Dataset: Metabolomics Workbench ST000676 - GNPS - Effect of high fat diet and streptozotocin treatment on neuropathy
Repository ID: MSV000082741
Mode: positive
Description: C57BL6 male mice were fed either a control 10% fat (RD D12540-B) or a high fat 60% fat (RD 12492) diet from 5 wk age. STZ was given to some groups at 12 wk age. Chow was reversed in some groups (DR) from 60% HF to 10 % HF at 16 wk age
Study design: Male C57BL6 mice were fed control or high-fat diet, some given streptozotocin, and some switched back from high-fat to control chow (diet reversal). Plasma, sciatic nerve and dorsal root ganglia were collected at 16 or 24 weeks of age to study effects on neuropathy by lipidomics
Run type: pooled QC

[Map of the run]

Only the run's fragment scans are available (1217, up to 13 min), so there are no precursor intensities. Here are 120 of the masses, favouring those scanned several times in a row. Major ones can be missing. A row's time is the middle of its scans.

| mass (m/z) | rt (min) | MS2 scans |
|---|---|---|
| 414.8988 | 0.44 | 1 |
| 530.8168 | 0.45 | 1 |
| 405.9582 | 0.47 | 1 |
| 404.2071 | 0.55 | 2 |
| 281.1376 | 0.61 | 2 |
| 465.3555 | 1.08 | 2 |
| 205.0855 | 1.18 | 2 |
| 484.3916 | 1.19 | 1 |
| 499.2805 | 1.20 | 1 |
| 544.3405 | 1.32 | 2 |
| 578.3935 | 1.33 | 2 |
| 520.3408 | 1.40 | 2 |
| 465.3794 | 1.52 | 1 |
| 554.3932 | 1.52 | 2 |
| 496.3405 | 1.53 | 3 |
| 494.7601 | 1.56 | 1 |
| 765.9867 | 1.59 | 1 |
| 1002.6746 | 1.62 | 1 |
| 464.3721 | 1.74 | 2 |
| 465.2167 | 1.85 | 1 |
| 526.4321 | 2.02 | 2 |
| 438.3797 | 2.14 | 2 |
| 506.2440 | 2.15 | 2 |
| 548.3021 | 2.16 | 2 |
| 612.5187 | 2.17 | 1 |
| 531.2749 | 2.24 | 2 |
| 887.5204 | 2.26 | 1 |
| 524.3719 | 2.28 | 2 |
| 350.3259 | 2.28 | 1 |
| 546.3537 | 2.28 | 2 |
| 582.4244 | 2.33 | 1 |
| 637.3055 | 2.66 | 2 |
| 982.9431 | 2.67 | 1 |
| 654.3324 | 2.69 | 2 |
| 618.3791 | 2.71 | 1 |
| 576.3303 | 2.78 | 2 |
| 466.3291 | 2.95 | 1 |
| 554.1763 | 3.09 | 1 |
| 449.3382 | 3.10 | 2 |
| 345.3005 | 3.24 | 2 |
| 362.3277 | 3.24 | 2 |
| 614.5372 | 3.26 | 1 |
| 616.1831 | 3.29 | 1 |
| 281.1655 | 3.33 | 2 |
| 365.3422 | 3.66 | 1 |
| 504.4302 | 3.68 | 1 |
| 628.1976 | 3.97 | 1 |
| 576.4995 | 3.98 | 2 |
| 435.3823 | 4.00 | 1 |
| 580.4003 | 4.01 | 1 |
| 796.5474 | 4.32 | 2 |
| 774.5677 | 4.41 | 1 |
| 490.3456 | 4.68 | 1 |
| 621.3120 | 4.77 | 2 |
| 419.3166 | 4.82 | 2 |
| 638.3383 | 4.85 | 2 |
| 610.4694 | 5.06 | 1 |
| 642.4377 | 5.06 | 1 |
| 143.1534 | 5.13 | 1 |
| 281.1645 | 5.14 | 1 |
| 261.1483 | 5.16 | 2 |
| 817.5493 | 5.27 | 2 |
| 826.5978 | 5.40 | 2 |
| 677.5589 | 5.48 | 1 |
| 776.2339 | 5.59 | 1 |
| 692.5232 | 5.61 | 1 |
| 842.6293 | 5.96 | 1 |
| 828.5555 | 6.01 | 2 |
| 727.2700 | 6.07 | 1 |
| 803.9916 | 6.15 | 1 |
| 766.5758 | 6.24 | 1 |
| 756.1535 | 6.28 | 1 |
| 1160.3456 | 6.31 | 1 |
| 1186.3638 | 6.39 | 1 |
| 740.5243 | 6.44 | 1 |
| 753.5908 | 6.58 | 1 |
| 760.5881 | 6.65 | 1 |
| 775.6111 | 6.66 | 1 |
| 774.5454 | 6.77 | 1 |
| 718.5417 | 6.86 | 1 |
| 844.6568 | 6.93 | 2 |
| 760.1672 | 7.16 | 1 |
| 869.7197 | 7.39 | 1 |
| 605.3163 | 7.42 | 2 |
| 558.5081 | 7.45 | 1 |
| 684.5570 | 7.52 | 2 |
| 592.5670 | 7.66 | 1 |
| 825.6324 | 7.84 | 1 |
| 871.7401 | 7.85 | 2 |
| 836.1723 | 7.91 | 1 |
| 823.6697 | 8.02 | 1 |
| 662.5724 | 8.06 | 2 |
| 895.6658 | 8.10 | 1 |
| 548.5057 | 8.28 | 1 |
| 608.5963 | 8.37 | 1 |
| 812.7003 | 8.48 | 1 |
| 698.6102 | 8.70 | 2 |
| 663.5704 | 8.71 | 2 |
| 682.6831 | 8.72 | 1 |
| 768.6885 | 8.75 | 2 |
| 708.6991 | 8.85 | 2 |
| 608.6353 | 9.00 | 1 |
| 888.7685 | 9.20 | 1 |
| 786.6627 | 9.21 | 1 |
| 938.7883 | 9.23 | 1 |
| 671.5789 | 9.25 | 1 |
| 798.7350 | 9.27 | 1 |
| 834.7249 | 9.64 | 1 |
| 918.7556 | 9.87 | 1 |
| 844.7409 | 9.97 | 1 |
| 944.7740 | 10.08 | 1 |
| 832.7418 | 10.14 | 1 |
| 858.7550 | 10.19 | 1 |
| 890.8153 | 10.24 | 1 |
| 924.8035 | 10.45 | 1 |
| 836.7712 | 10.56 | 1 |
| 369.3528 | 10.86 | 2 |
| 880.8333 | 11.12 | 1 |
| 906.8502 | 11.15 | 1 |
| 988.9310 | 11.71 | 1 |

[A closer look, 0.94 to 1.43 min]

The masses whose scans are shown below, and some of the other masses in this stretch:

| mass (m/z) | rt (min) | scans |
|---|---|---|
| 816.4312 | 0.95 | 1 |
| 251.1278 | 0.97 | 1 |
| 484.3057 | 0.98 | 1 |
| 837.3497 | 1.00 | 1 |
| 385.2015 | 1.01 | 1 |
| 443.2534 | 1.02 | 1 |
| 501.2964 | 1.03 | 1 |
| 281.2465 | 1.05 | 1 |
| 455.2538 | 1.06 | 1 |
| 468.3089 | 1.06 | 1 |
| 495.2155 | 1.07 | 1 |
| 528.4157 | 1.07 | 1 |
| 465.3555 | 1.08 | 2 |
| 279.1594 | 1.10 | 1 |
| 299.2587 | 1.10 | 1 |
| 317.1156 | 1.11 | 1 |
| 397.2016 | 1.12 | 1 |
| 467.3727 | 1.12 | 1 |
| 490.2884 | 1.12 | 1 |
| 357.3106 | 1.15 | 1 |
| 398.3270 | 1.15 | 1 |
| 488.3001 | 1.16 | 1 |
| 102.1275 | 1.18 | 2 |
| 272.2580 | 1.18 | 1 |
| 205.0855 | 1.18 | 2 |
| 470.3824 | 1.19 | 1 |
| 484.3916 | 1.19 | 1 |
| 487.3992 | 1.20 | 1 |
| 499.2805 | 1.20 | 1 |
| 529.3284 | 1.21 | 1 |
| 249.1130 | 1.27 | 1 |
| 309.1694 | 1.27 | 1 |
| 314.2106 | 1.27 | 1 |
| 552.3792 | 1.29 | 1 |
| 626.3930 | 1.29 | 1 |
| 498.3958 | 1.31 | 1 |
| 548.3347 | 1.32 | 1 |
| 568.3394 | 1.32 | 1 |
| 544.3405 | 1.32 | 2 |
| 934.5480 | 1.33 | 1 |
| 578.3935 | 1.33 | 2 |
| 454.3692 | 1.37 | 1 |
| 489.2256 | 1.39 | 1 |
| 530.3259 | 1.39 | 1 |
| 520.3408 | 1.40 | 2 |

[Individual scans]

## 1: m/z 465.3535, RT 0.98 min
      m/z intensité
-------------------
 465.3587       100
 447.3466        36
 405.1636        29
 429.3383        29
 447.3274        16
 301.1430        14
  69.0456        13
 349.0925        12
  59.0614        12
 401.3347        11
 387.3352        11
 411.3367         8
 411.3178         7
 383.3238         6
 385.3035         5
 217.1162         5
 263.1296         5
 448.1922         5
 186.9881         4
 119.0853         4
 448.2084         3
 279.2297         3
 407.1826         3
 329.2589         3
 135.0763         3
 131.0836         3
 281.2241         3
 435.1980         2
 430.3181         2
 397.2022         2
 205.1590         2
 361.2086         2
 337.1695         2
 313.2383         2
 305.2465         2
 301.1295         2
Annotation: Neutral losses: CH2O2 + H2O to 401.3347. Low-mass fragments fit 119.0853 C9H11+, 69.0456 C3H5N2+. No confident formula. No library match.

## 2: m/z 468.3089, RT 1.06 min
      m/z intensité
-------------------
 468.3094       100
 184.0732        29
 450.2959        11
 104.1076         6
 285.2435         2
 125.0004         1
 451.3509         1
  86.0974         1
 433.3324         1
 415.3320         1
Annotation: lysophosphatidylcholine; LPC 14:0; C22H46NO7P; [M+H]+.
Peaks:
  104.1076 = C5H14NO+
  125.0004 = C2H6O4P+
  184.0732 = C5H15NO4P+
  285.2435 = C17H33O3+
  450.2959 = C22H45NO6P+ loss of H2O
  468.3094 = C22H47NO7P+ (precursor)

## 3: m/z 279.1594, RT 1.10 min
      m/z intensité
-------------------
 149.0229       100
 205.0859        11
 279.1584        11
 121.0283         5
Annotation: Ion C16H23O4+, likely [M+H]+ of C16H22O4; structure open. (p = 0.87). Class: Benzene and substituted derivatives.
Peaks:
  121.0283 = C7H5O2+
  149.0229 = C8H5O3+
  205.0859 = C12H13O3+ loss of C4H10O
  279.1584 = C16H23O4+ (precursor)

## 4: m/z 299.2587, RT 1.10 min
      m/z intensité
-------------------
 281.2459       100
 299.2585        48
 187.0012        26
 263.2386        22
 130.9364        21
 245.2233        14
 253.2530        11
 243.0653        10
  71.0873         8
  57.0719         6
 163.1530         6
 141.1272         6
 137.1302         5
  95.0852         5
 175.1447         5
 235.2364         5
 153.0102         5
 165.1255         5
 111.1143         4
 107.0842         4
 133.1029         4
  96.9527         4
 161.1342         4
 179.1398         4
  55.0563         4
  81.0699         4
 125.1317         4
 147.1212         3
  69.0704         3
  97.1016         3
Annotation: Ion C18H35O3+, likely [M+H]+ of C18H34O3; structure open. This scan alone may not settle the call. (p = 0.77).
Candidates for C18H34O3 [M+H]+, with the chance of each:
  12% 10-Oxooctadecanoic acid, CCCCCCCCC(=O)CCCCCCCCC(=O)O
  6% 12-Oxooctadecanoic acid, CCCCCCC(=O)CCCCCCCCCCC(=O)O
  3% 4-Oxooctadecanoic acid, CCCCCCCCCCCCCCC(=O)CCC(=O)O
  79% something else
Peaks:
  95.0852 = C7H11+
  141.1272 = C9H17O+
  253.2530 = C17H33O+ loss of CH2O2
  281.2459 = C18H33O2+ loss of H2O
  299.2585 = C18H35O3+ (precursor)

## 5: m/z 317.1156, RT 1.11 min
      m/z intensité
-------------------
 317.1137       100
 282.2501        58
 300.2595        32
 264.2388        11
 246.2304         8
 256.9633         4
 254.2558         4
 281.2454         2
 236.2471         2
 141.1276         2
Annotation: Appears at about the same time as scan 3, and together they fit one molecule, C16H22O4, as [M+H]+ there and [M+K]+ here. That would make the ion C16H22KO4+.

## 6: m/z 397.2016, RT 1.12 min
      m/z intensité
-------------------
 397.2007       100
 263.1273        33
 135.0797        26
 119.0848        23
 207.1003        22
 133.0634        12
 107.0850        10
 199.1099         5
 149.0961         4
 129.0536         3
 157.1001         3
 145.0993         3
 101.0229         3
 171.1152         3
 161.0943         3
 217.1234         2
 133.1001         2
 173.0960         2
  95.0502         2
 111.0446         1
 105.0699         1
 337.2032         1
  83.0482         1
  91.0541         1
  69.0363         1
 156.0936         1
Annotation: Tentative composition C24H29O5+. (p = 0.58).
Candidates for C24H30O6 [M+H-H2O]+, with the chance of each:
  10% Dimethyldibenzylidene sorbitol, Cc1ccc(C2OC3COC(c4ccc(C)c(C)c4)OC3C(C(O)CO)O2)cc1C
  3% Cc1cc(C)cc(C2OC3COC(c4cc(C)cc(C)c4)OC3C(C(O)CO)O2)c1
  87% something else
Peaks:
  101.0229 = C4H5O3+
  105.0699 = C8H9+
  107.0850 = C8H11+
  111.0446 = C6H7O2+
  119.0848 = C9H11+
  129.0536 = C6H9O3+
  135.0797 = C9H11O+
  149.0961 = C10H13O+
  173.0960 = C12H13O+
  207.1003 = C12H15O3+
  217.1234 = C14H17O2+
  263.1273 = C15H19O4+
  397.2007 = C24H29O5+ (precursor)

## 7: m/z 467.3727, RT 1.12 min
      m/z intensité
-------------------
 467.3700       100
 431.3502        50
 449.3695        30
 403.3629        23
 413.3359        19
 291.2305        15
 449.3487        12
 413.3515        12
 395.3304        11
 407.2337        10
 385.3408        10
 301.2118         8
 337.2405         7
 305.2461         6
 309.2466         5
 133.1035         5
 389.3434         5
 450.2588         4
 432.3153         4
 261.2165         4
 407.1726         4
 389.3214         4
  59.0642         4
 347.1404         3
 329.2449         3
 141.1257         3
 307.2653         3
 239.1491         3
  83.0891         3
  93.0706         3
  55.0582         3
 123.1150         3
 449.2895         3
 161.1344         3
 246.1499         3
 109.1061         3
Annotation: Tentative composition C28H51O5+. This scan alone may not settle the call.

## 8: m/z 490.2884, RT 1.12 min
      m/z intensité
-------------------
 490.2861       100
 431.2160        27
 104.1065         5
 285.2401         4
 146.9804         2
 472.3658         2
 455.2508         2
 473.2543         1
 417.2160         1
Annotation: Comes out with scan 2, and together they fit one molecule, C22H46NO7P, as [M+H]+ there and [M+Na]+ here. Going by this scan only: Low-mass fragments fit 104.1065 C5H14NO+. Possible markers: 104.1065 (choline). No confident formula. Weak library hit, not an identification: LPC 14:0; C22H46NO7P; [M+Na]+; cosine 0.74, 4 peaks.

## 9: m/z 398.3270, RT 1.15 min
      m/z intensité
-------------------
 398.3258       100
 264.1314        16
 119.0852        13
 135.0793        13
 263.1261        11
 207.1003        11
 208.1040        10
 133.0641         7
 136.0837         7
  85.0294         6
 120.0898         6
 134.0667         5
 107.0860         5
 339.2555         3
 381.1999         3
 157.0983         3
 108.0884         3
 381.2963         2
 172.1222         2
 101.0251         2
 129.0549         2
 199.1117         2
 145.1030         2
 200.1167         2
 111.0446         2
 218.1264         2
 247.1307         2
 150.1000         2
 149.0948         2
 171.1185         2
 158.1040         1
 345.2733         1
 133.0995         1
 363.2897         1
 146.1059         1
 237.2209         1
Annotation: Ion formula C23H44NO4+; adduct and structure open. This scan alone may not settle the call.

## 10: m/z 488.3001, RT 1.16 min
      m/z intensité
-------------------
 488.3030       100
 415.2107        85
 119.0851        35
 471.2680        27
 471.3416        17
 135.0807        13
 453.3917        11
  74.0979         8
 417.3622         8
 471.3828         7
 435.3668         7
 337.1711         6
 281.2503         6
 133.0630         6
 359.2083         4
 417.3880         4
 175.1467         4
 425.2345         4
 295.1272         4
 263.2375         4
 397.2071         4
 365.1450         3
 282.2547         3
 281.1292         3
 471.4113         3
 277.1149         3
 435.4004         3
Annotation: Tentative composition C28H42NO6+. This scan alone may not settle the call. (p = 0.82).
Peaks:
  119.0851 = C9H11+
  135.0807 = C9H11O+
  263.2375 = C18H31O+
  415.2107 = C24H31O6+ loss of C4H11N
  425.2345 = C26H33O5+
  488.3030 = C28H42NO6+ (precursor)

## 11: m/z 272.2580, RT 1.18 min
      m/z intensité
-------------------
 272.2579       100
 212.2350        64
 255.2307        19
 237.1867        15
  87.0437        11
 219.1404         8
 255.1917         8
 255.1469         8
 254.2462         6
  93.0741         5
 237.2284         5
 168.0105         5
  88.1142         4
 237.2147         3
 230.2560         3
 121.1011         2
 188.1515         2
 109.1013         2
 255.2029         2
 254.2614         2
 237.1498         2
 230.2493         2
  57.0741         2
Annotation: Ion formula C16H34NO2+; adduct and structure open. This scan alone may not settle the call.

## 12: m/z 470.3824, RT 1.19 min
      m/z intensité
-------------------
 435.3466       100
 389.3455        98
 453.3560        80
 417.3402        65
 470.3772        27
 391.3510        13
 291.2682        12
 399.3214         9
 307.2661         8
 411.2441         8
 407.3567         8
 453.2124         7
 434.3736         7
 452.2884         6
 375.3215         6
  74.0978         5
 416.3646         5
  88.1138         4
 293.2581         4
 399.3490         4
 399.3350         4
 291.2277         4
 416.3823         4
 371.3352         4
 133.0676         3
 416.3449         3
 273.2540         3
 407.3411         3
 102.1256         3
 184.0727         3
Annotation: Tentative composition C27H52NO5+. This scan alone may not settle the call. (p = 0.72).
Peaks:
  291.2682 = C20H35O+
  435.3466 = C27H47O4+ loss of H2O + NH3
  453.3560 = C27H49O5+ loss of NH3

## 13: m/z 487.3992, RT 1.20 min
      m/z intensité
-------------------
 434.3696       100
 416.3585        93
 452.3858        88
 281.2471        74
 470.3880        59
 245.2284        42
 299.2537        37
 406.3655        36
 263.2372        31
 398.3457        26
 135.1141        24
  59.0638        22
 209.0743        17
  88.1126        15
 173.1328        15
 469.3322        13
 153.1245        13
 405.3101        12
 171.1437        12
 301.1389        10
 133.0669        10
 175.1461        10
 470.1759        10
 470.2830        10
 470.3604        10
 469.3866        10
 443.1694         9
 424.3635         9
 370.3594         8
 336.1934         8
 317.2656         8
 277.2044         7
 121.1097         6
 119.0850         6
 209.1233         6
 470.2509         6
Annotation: Low-mass fragments fit 173.1328 C13H17+, 119.0850 C9H11+, 88.1126 C5H14N+. No confident formula. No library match.

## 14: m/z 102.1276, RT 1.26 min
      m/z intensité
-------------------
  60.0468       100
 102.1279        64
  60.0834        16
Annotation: Tentative composition C6H16N+.

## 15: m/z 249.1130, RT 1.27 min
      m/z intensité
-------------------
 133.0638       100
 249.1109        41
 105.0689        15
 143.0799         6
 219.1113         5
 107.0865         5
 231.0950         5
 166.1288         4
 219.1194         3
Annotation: Ranked ion formulas (unconfirmed): C14H17O4+ 0.83. Top candidate: [M+H]+ of C14H16O4. If C14H17O4+: fragment formulas: 133.0638 C9H9O+, 107.0865 C8H11+, 105.0689 C8H9+. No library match.

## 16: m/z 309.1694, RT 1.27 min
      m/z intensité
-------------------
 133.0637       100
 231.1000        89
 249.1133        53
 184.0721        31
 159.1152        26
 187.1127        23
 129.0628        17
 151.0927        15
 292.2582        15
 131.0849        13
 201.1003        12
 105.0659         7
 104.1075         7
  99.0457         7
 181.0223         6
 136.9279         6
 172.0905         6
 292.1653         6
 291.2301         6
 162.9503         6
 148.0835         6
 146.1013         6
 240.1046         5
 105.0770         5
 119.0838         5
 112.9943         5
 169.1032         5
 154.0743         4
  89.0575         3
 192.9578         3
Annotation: Low-mass fragments fit 131.0849 C10H11+, 104.1075 C5H14NO+. No confident formula. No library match.

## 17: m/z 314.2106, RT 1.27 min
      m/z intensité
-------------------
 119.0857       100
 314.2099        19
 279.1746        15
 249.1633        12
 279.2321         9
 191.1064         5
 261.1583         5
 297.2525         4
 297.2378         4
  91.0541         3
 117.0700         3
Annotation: Ion C20H28NO2+, likely [M+NH4]+ of C20H24O2; structure open. (p = 0.79).
Peaks:
  119.0857 = C9H11+
  191.1064 = C12H15O2+
  249.1633 = C19H21+
  279.1746 = C20H23O+ loss of H2O + NH3
  314.2099 = C20H28NO2+ (precursor)

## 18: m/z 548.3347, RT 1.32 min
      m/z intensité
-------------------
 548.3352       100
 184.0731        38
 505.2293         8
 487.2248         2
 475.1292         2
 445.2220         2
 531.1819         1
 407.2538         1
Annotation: Tentative composition C27H51NO8P+. (p = 0.82).
Peaks:
  184.0731 = C5H15NO4P+
  548.3352 = C27H51NO8P+ (precursor)

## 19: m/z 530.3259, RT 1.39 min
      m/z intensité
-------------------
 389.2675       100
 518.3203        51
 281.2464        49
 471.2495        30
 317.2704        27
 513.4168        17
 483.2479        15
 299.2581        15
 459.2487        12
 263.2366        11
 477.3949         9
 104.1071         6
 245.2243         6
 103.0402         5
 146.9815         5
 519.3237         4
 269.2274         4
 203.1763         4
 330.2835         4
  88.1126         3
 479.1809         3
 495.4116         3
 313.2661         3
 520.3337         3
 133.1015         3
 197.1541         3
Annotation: Neutral losses: C3H9N to 471.2495. Low-mass fragments fit 104.1071 C5H14NO+. Ranked ion formulas (unconfirmed): C25H50NNaO7P+ 0.15. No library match.

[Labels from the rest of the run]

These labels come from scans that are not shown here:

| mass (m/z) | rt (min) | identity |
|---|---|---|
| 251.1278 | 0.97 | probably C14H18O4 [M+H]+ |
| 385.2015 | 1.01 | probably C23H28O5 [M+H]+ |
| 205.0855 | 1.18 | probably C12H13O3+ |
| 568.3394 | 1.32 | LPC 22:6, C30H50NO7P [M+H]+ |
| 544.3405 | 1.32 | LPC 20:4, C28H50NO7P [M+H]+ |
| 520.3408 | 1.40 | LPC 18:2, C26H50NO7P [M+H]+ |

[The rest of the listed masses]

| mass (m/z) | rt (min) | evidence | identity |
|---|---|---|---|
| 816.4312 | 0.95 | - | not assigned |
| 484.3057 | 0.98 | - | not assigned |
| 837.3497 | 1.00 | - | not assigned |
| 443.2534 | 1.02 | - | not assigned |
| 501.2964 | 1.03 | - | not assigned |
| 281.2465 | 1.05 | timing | probably [M+H-H2O]+ of the molecule that gives 299.2587 (C18H34O3) |
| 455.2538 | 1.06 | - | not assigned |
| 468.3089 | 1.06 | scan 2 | LPC 14:0, C22H46NO7P [M+H]+ |
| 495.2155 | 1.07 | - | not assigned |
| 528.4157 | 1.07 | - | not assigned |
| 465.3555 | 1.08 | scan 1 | not assigned |
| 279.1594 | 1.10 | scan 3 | probably C16H22O4 [M+H]+ |
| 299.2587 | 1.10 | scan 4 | probably C18H34O3 [M+H]+ |
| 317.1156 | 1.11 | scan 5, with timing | probably [M+K]+ of the molecule that gives 279.1594 (C16H22O4) |
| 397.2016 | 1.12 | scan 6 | tentatively C24H29O5+ |
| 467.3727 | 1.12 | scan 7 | tentatively C28H51O5+ |
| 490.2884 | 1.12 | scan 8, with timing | probably [M+Na]+ of the molecule that gives 468.3089 (LPC 14:0) |
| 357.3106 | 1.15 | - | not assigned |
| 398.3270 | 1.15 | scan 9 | probably C23H44NO4+ |
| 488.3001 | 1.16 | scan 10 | tentatively C28H42NO6+ |
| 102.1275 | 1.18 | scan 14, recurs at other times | tentatively C6H16N+ (perhaps background, or a peak's tail) |
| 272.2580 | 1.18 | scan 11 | probably C16H34NO2+ |
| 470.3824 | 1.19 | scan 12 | tentatively C27H52NO5+ |
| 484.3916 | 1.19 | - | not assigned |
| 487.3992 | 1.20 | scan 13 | not assigned |
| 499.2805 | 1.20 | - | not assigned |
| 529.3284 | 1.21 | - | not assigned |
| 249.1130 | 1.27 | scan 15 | not assigned |
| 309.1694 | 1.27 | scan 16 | not assigned |
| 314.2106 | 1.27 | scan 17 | probably C20H24O2 [M+NH4]+ |
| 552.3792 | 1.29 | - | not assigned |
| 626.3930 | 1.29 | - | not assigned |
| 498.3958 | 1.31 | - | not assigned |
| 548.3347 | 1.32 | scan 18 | tentatively C27H51NO8P+ |
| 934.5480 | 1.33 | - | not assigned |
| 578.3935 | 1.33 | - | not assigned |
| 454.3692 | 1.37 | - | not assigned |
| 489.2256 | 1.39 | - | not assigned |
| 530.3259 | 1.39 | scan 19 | not assigned |

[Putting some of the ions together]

- At 1.06 min, 2 masses probably come from one molecule, LPC 14:0 (C22H46NO7P): 468.3089 [M+H]+ and 490.2884 [M+Na]+.
- At 1.10 min, 2 masses probably come from one molecule, C16H22O4: 279.1594 [M+H]+ and 317.1156 [M+K]+.
- At 1.10 min, 2 masses probably come from one molecule, C18H34O3: 299.2587 [M+H]+ and 281.2465 [M+H-H2O]+.